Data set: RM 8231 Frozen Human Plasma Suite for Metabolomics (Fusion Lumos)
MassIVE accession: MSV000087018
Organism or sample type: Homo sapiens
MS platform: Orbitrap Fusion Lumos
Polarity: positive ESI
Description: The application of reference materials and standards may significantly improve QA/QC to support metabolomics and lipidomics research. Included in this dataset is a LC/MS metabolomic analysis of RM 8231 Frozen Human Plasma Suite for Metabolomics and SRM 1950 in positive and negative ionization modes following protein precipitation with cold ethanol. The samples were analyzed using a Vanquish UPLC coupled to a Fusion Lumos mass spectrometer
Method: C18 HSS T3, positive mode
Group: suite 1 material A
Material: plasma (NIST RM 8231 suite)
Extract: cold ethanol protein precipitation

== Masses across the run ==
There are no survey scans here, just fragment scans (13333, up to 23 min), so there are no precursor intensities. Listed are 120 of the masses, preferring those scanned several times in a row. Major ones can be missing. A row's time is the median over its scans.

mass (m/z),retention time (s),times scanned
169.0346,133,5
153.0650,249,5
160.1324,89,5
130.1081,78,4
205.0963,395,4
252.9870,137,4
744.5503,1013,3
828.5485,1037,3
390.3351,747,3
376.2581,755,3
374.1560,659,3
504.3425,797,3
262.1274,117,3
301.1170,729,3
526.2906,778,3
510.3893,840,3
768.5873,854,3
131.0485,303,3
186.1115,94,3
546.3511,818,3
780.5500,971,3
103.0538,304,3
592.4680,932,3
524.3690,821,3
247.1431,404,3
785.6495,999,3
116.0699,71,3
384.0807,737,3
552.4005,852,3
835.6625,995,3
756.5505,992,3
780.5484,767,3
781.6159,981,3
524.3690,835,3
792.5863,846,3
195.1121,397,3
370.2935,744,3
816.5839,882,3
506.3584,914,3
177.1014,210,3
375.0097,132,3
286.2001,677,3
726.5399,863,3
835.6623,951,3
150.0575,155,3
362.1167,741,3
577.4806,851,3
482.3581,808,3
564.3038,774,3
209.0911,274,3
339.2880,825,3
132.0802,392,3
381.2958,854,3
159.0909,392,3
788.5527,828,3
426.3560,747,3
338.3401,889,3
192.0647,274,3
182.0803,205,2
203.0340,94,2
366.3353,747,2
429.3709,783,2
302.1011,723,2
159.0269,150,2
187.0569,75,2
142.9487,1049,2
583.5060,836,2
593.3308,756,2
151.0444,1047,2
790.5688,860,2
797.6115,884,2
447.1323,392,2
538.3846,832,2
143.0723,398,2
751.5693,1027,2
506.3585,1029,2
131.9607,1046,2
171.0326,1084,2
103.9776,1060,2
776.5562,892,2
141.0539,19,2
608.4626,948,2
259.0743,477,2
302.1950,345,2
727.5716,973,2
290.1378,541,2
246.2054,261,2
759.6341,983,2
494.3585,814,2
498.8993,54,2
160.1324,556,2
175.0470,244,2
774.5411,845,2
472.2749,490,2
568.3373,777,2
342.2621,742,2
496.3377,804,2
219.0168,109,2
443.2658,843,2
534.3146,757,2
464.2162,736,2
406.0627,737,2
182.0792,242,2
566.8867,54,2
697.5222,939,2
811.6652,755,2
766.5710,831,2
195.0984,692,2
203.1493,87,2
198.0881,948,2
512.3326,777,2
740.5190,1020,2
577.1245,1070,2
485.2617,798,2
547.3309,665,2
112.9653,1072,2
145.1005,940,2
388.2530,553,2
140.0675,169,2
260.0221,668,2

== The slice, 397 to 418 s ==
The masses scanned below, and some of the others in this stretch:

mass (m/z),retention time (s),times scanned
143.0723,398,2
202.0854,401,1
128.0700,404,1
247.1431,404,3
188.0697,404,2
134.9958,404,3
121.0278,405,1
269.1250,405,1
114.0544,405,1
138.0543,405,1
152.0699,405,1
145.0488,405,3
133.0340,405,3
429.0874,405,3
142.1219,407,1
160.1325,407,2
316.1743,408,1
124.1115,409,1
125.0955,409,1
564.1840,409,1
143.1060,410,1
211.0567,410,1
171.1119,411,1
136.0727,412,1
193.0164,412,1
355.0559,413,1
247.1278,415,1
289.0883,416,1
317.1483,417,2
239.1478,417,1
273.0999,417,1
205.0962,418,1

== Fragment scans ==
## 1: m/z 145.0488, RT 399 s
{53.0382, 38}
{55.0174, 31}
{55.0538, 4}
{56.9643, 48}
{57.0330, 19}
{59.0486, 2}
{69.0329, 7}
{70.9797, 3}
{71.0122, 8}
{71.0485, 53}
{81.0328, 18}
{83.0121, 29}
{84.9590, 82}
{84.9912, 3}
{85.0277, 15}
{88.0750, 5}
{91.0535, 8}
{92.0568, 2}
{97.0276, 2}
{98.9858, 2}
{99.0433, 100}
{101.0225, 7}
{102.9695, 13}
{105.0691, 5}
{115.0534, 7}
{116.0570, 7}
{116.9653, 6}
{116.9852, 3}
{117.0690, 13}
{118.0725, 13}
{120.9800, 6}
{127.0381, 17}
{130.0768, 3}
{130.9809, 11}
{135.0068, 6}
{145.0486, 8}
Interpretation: Composition C6H9O4+; not identified further. May be an in-source fragment.
Annotated peaks: 53.0382: C4H5+ loss of C2H4O4; 55.0174: C3H3O+ loss of C3H6O3; 57.0330: C3H5O+ loss of C3H4O3; 69.0329: C4H5O+ loss of C2H4O3; 71.0122: C3H3O2+ loss of C3H6O2; 71.0485: C4H7O+ loss of C2H2O3; 81.0328: C5H5O+ loss of CH2O2 + H2O; 83.0121: C4H3O2+ loss of C2H6O2; 85.0277: C4H5O2+ loss of C2H4O2; 99.0433: C5H7O2+ loss of CH2O2; 101.0225: C4H5O3+ loss of C2H4O; 127.0381: C6H7O3+ loss of H2O; 145.0486: precursor

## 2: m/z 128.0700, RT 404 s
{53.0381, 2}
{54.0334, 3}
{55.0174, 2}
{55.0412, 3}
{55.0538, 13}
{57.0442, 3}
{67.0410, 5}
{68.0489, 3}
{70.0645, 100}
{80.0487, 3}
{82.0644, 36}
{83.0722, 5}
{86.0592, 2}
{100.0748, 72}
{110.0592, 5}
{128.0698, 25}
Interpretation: Composition C6H10NO2+; not identified further.
Annotated peaks: 55.0538: C4H7+ loss of C2H3NO2; 70.0645: C4H8N+ loss of C2H2O2; 82.0644: C5H8N+ loss of CH2O2; 100.0748: C5H10NO+ loss of CO; 110.0592: C6H8NO+ loss of H2O; 128.0698: precursor

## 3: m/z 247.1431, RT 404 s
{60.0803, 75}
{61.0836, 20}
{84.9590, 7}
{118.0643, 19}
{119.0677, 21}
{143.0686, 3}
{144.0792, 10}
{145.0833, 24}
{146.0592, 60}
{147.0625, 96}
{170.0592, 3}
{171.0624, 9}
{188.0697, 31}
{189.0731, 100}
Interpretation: Composition C14H19N2O2+; not identified further. Much of the strong signal is not assigned to this ion.

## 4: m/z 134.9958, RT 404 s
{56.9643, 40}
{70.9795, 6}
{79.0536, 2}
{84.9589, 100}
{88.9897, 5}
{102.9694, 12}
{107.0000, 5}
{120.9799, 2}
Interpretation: Likely calcium adduct ion: CaC2H7O4+.

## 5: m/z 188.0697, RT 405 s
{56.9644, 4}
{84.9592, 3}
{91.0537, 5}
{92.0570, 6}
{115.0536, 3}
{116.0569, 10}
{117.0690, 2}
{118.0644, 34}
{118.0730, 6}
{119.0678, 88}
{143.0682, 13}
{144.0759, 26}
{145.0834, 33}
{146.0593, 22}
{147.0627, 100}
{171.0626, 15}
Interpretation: Composition C11H10NO2+; not identified further. Much of the strong signal is not assigned to this ion.

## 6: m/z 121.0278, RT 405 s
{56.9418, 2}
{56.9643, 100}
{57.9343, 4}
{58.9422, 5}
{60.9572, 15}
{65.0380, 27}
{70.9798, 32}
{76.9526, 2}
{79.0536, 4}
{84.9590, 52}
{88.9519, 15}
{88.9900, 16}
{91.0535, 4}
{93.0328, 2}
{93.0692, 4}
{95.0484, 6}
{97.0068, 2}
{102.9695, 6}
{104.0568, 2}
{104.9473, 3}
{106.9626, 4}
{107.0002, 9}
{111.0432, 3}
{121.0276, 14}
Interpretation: Likely calcium adduct ion: CaCH9N2O2+.

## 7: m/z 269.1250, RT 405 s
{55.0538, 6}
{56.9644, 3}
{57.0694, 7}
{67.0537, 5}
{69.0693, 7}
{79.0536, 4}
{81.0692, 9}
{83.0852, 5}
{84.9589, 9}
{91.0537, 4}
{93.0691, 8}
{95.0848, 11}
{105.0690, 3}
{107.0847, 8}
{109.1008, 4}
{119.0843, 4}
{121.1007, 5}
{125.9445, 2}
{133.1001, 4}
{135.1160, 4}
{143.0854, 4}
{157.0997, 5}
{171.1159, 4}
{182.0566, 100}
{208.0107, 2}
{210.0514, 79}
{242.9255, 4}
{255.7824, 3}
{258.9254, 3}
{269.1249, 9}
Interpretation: Likely Hypaphorine, C[N+](C)(C)C(Cc1c[nH]c2ccccc12)C(=O)O (C14H18N2O2, [M+Na]+).
Possible structures (probability): Hypaphorine, C[N+](C)(C)C(Cc1c[nH]c2ccccc12)C(=O)O as [M+Na]+ 74%; 3-(1H-indol-3-yl)-2-(propylamino)propanoic acid, CCCNC(Cc1c[nH]c2ccccc12)C(=O)O as [M+Na]+ 7%; other 19%
Annotated peaks: 55.0538: C4H7+; 57.0694: C4H9+; 67.0537: C5H7+; 69.0693: C5H9+; 79.0536: C6H7+; 81.0692: C6H9+; 83.0852: C6H11+; 91.0537: C7H7+; 93.0691: C7H9+; 95.0848: C7H11+; 107.0847: C8H11+; 109.1008: C8H13+; 121.1007: C9H13+; 133.1001: C10H13+; 135.1160: C10H15+; 143.0854: C11H11+; 157.0997: C12H13+; 171.1159: C13H15+ loss of CH3N2NaO2; 182.0566: C10H9NNaO+ loss of C4H9NO; 210.0514: C11H9NNaO2+ loss of C3H9N; 269.1249: precursor

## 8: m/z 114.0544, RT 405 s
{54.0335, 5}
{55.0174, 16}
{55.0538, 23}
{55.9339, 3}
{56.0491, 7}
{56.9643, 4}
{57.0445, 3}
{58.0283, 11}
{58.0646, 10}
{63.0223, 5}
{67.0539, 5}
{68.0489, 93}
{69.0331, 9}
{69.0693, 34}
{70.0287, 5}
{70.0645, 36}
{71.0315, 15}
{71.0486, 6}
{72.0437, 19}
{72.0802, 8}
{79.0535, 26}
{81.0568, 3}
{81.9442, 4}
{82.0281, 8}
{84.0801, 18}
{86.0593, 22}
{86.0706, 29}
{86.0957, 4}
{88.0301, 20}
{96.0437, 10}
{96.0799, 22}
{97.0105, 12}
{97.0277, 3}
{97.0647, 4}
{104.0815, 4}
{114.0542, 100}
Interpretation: C5H8NO2+; most likely C5H7NO2 as [M+H]+. No structure assigned.
Annotated peaks: 54.0335: C3H4N+ loss of C2H4O2; 55.0174: C3H3O+ loss of C2H5NO; 55.0538: C4H7+ loss of CHNO2; 56.0491: C3H6N+ loss of C2H2O2; 58.0283: C2H4NO+ loss of C3H4O; 58.0646: C3H8N+ loss of C2O2; 68.0489: C4H6N+ loss of CH2O2; 69.0331: C4H5O+ loss of CH3NO; 70.0287: C3H4NO+ loss of C2H4O; 70.0645: C4H8N+ loss of CO2; 71.0486: C4H7O+ loss of HNCO; 72.0437: C3H6NO+ loss of C2H2O; 82.0281: C4H4NO+ loss of CH4O; 86.0593: C4H8NO+ loss of CO; 96.0437: C5H6NO+ loss of H2O; 114.0542: precursor

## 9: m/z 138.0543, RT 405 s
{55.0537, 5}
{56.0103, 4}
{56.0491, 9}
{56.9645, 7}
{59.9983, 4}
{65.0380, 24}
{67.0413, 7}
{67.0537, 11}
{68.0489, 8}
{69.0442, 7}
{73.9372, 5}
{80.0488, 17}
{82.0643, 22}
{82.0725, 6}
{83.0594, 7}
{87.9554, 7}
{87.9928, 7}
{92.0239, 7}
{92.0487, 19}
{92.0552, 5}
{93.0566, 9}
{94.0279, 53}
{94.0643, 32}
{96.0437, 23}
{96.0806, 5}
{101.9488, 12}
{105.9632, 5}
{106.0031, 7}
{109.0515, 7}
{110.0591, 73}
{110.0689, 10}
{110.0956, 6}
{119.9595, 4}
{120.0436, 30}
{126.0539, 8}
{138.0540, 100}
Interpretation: Composition C7H8NO2+; not identified further.
Annotated peaks: 55.0537: C4H7+ loss of C3HNO2; 56.0491: C3H6N+ loss of C4H2O2; 65.0380: C5H5+ loss of C2H3NO2; 67.0537: C5H7+ loss of C2HNO2; 68.0489: C4H6N+ loss of C3H2O2; 80.0488: C5H6N+ loss of C2H2O2; 82.0643: C5H8N+ loss of C2O2; 92.0487: C6H6N+ loss of CH2O2; 93.0566: C6H7N+•; 94.0279: C5H4NO+ loss of C2H4O; 94.0643: C6H8N+ loss of CO2; 96.0437: C5H6NO+ loss of C2H2O; 109.0515: C6H7NO+•; 110.0591: C6H8NO+ loss of CO; 120.0436: C7H6NO+ loss of H2O; 138.0540: precursor

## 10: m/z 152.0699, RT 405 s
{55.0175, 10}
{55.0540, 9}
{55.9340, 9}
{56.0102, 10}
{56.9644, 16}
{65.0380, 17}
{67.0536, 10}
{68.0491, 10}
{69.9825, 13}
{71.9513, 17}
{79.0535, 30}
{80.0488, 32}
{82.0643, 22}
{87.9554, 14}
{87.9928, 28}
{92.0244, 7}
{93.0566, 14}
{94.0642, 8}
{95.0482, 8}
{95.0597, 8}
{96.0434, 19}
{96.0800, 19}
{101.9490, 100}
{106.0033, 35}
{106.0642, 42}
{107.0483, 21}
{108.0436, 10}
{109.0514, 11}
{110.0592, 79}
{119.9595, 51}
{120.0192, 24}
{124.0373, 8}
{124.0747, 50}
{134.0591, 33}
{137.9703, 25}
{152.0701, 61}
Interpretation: Mass differences fit H2O to 134.0591, CO to 124.0747, C2H2O to 110.0592, CH2O2 to 106.0642. Low-mass fragments fit 124.0747 C7H10NO+, 110.0592 C6H8NO+, 108.0436 C6H6NO+, 107.0483 C7H7O+, 106.0642 C7H8N+, 96.0800 C6H10N+, 96.0434 C5H6NO+, 95.0597 C5H7N2+, 95.0482 C6H7O+, 94.0642 C6H8N+, 82.0643 C5H8N+, 80.0488 C5H6N+, 79.0535 C6H7+, 68.0491 C4H6N+, 67.0536 C5H7+, 65.0380 C5H5+, 55.0540 C4H7+, 55.0175 C3H3O+. No confident formula. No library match.

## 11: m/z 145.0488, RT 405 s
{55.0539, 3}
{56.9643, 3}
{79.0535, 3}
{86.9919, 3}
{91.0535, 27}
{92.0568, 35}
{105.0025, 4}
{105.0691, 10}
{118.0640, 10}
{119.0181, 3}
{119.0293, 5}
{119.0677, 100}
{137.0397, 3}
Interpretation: Composition C6H9O4+; not identified further. A better scan would help confirm this. Much of the strong signal is not assigned to this ion.

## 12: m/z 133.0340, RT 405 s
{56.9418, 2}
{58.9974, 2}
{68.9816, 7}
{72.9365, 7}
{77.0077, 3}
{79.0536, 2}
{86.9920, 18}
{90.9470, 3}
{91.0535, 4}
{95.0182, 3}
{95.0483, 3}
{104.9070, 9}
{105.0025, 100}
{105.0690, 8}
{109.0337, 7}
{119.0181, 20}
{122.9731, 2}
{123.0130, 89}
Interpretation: Likely magnesium adduct ion: MgC3H9O4+.

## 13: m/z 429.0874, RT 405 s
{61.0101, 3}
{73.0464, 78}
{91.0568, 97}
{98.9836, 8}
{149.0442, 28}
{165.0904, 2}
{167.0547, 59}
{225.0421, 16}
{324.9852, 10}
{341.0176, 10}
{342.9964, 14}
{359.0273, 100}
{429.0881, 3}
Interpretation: Likely siloxane background ion.

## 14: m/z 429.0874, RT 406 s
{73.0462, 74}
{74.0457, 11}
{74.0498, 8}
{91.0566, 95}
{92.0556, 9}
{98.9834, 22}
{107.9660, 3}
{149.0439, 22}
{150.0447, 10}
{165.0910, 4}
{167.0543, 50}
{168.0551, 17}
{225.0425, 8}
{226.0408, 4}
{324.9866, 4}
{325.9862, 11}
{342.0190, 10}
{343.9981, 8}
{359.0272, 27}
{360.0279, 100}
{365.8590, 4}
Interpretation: Likely siloxane background ion. A better scan would help confirm this.

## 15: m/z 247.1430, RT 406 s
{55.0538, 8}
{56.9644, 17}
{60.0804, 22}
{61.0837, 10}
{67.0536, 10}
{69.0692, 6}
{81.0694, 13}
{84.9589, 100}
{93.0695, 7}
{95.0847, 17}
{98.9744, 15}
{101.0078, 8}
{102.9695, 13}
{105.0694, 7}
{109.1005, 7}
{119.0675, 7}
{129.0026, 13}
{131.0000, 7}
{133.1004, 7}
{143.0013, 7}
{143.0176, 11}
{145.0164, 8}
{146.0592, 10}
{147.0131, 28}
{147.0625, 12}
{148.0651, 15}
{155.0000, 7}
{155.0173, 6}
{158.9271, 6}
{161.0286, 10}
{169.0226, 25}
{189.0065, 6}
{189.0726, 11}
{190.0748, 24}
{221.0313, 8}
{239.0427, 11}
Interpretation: Elutes with scan 7, and the two masses fit one molecule, C14H18N2O2, as [M+Na]+ there and [M+H]+ here. The ion is then C14H19N2O2+.

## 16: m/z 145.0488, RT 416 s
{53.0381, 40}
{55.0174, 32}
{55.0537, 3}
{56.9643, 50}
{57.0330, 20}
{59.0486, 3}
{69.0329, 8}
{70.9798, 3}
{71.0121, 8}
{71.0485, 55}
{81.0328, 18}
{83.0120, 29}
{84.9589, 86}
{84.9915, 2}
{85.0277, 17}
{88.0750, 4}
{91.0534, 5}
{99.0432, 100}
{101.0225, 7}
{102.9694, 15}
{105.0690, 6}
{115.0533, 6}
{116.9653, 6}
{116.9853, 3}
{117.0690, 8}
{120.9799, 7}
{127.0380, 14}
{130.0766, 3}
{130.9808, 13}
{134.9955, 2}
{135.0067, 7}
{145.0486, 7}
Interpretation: Composition C6H9O4+; not identified further.
Annotated peaks: 53.0381: C4H5+ loss of C2H4O4; 55.0174: C3H3O+ loss of C3H6O3; 57.0330: C3H5O+ loss of C3H4O3; 69.0329: C4H5O+ loss of C2H4O3; 71.0121: C3H3O2+ loss of C3H6O2; 71.0485: C4H7O+ loss of C2H2O3; 81.0328: C5H5O+ loss of CH2O2 + H2O; 83.0120: C4H3O2+ loss of C2H6O2; 85.0277: C4H5O2+ loss of C2H4O2; 99.0432: C5H7O2+ loss of CH2O2; 101.0225: C4H5O3+ loss of C2H4O; 127.0380: C6H7O3+ loss of H2O; 145.0486: precursor

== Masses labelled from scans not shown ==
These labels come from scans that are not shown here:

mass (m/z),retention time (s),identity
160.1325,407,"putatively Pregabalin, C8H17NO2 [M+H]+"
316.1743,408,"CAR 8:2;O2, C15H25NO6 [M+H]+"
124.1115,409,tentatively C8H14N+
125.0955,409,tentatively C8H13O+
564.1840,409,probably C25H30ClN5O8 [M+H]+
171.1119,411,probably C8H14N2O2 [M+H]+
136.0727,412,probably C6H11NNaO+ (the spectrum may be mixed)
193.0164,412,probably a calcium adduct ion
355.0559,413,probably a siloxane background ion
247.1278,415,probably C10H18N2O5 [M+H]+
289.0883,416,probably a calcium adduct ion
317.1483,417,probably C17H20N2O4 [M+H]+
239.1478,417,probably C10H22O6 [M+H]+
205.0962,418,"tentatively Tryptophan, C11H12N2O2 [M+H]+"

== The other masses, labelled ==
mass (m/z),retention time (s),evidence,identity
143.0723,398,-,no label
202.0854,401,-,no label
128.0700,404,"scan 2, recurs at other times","C6H10NO2+ (perhaps background, or a peak's tail)"
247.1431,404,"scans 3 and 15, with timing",probably [M+H]+ of the molecule that gives 269.1250 (likely Hypaphorine)
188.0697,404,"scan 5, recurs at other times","probably C11H10NO2+ (the spectrum may be mixed) (perhaps background, or a peak's tail)"
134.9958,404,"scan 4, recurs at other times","probably a calcium adduct ion (perhaps background, or a peak's tail)"
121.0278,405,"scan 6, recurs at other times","probably a calcium adduct ion (perhaps background, or a peak's tail)"
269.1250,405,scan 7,"likely Hypaphorine, C14H18N2O2 [M+Na]+"
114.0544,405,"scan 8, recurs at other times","probably C5H7NO2 [M+H]+ (perhaps background, or a peak's tail)"
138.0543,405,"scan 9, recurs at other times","C7H8NO2+ (perhaps background, or a peak's tail)"
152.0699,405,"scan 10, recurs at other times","no label (perhaps background, or a peak's tail)"
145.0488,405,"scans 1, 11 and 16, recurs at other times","C6H9O4+ (perhaps background, or a peak's tail)"
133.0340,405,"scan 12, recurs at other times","probably a magnesium adduct ion (perhaps background, or a peak's tail)"
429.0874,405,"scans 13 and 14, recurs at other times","probably a siloxane background ion (perhaps background, or a peak's tail)"
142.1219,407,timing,probably [M+H-H2O]+ of the molecule that gives 160.1325 (putatively Pregabalin)
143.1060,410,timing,probably [M+H-NH3]+ of the molecule that gives 160.1325 (putatively Pregabalin)
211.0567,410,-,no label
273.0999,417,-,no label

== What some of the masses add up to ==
- At 405 s, 2 masses probably come from one molecule, likely Hypaphorine (C14H18N2O2): 269.1250 [M+Na]+ and 247.1431 [M+H]+.
- At 407 s, 3 masses probably come from one molecule, putatively Pregabalin (C8H17NO2): 160.1325 [M+H]+, 142.1219 [M+H-H2O]+ and 143.1060 [M+H-NH3]+.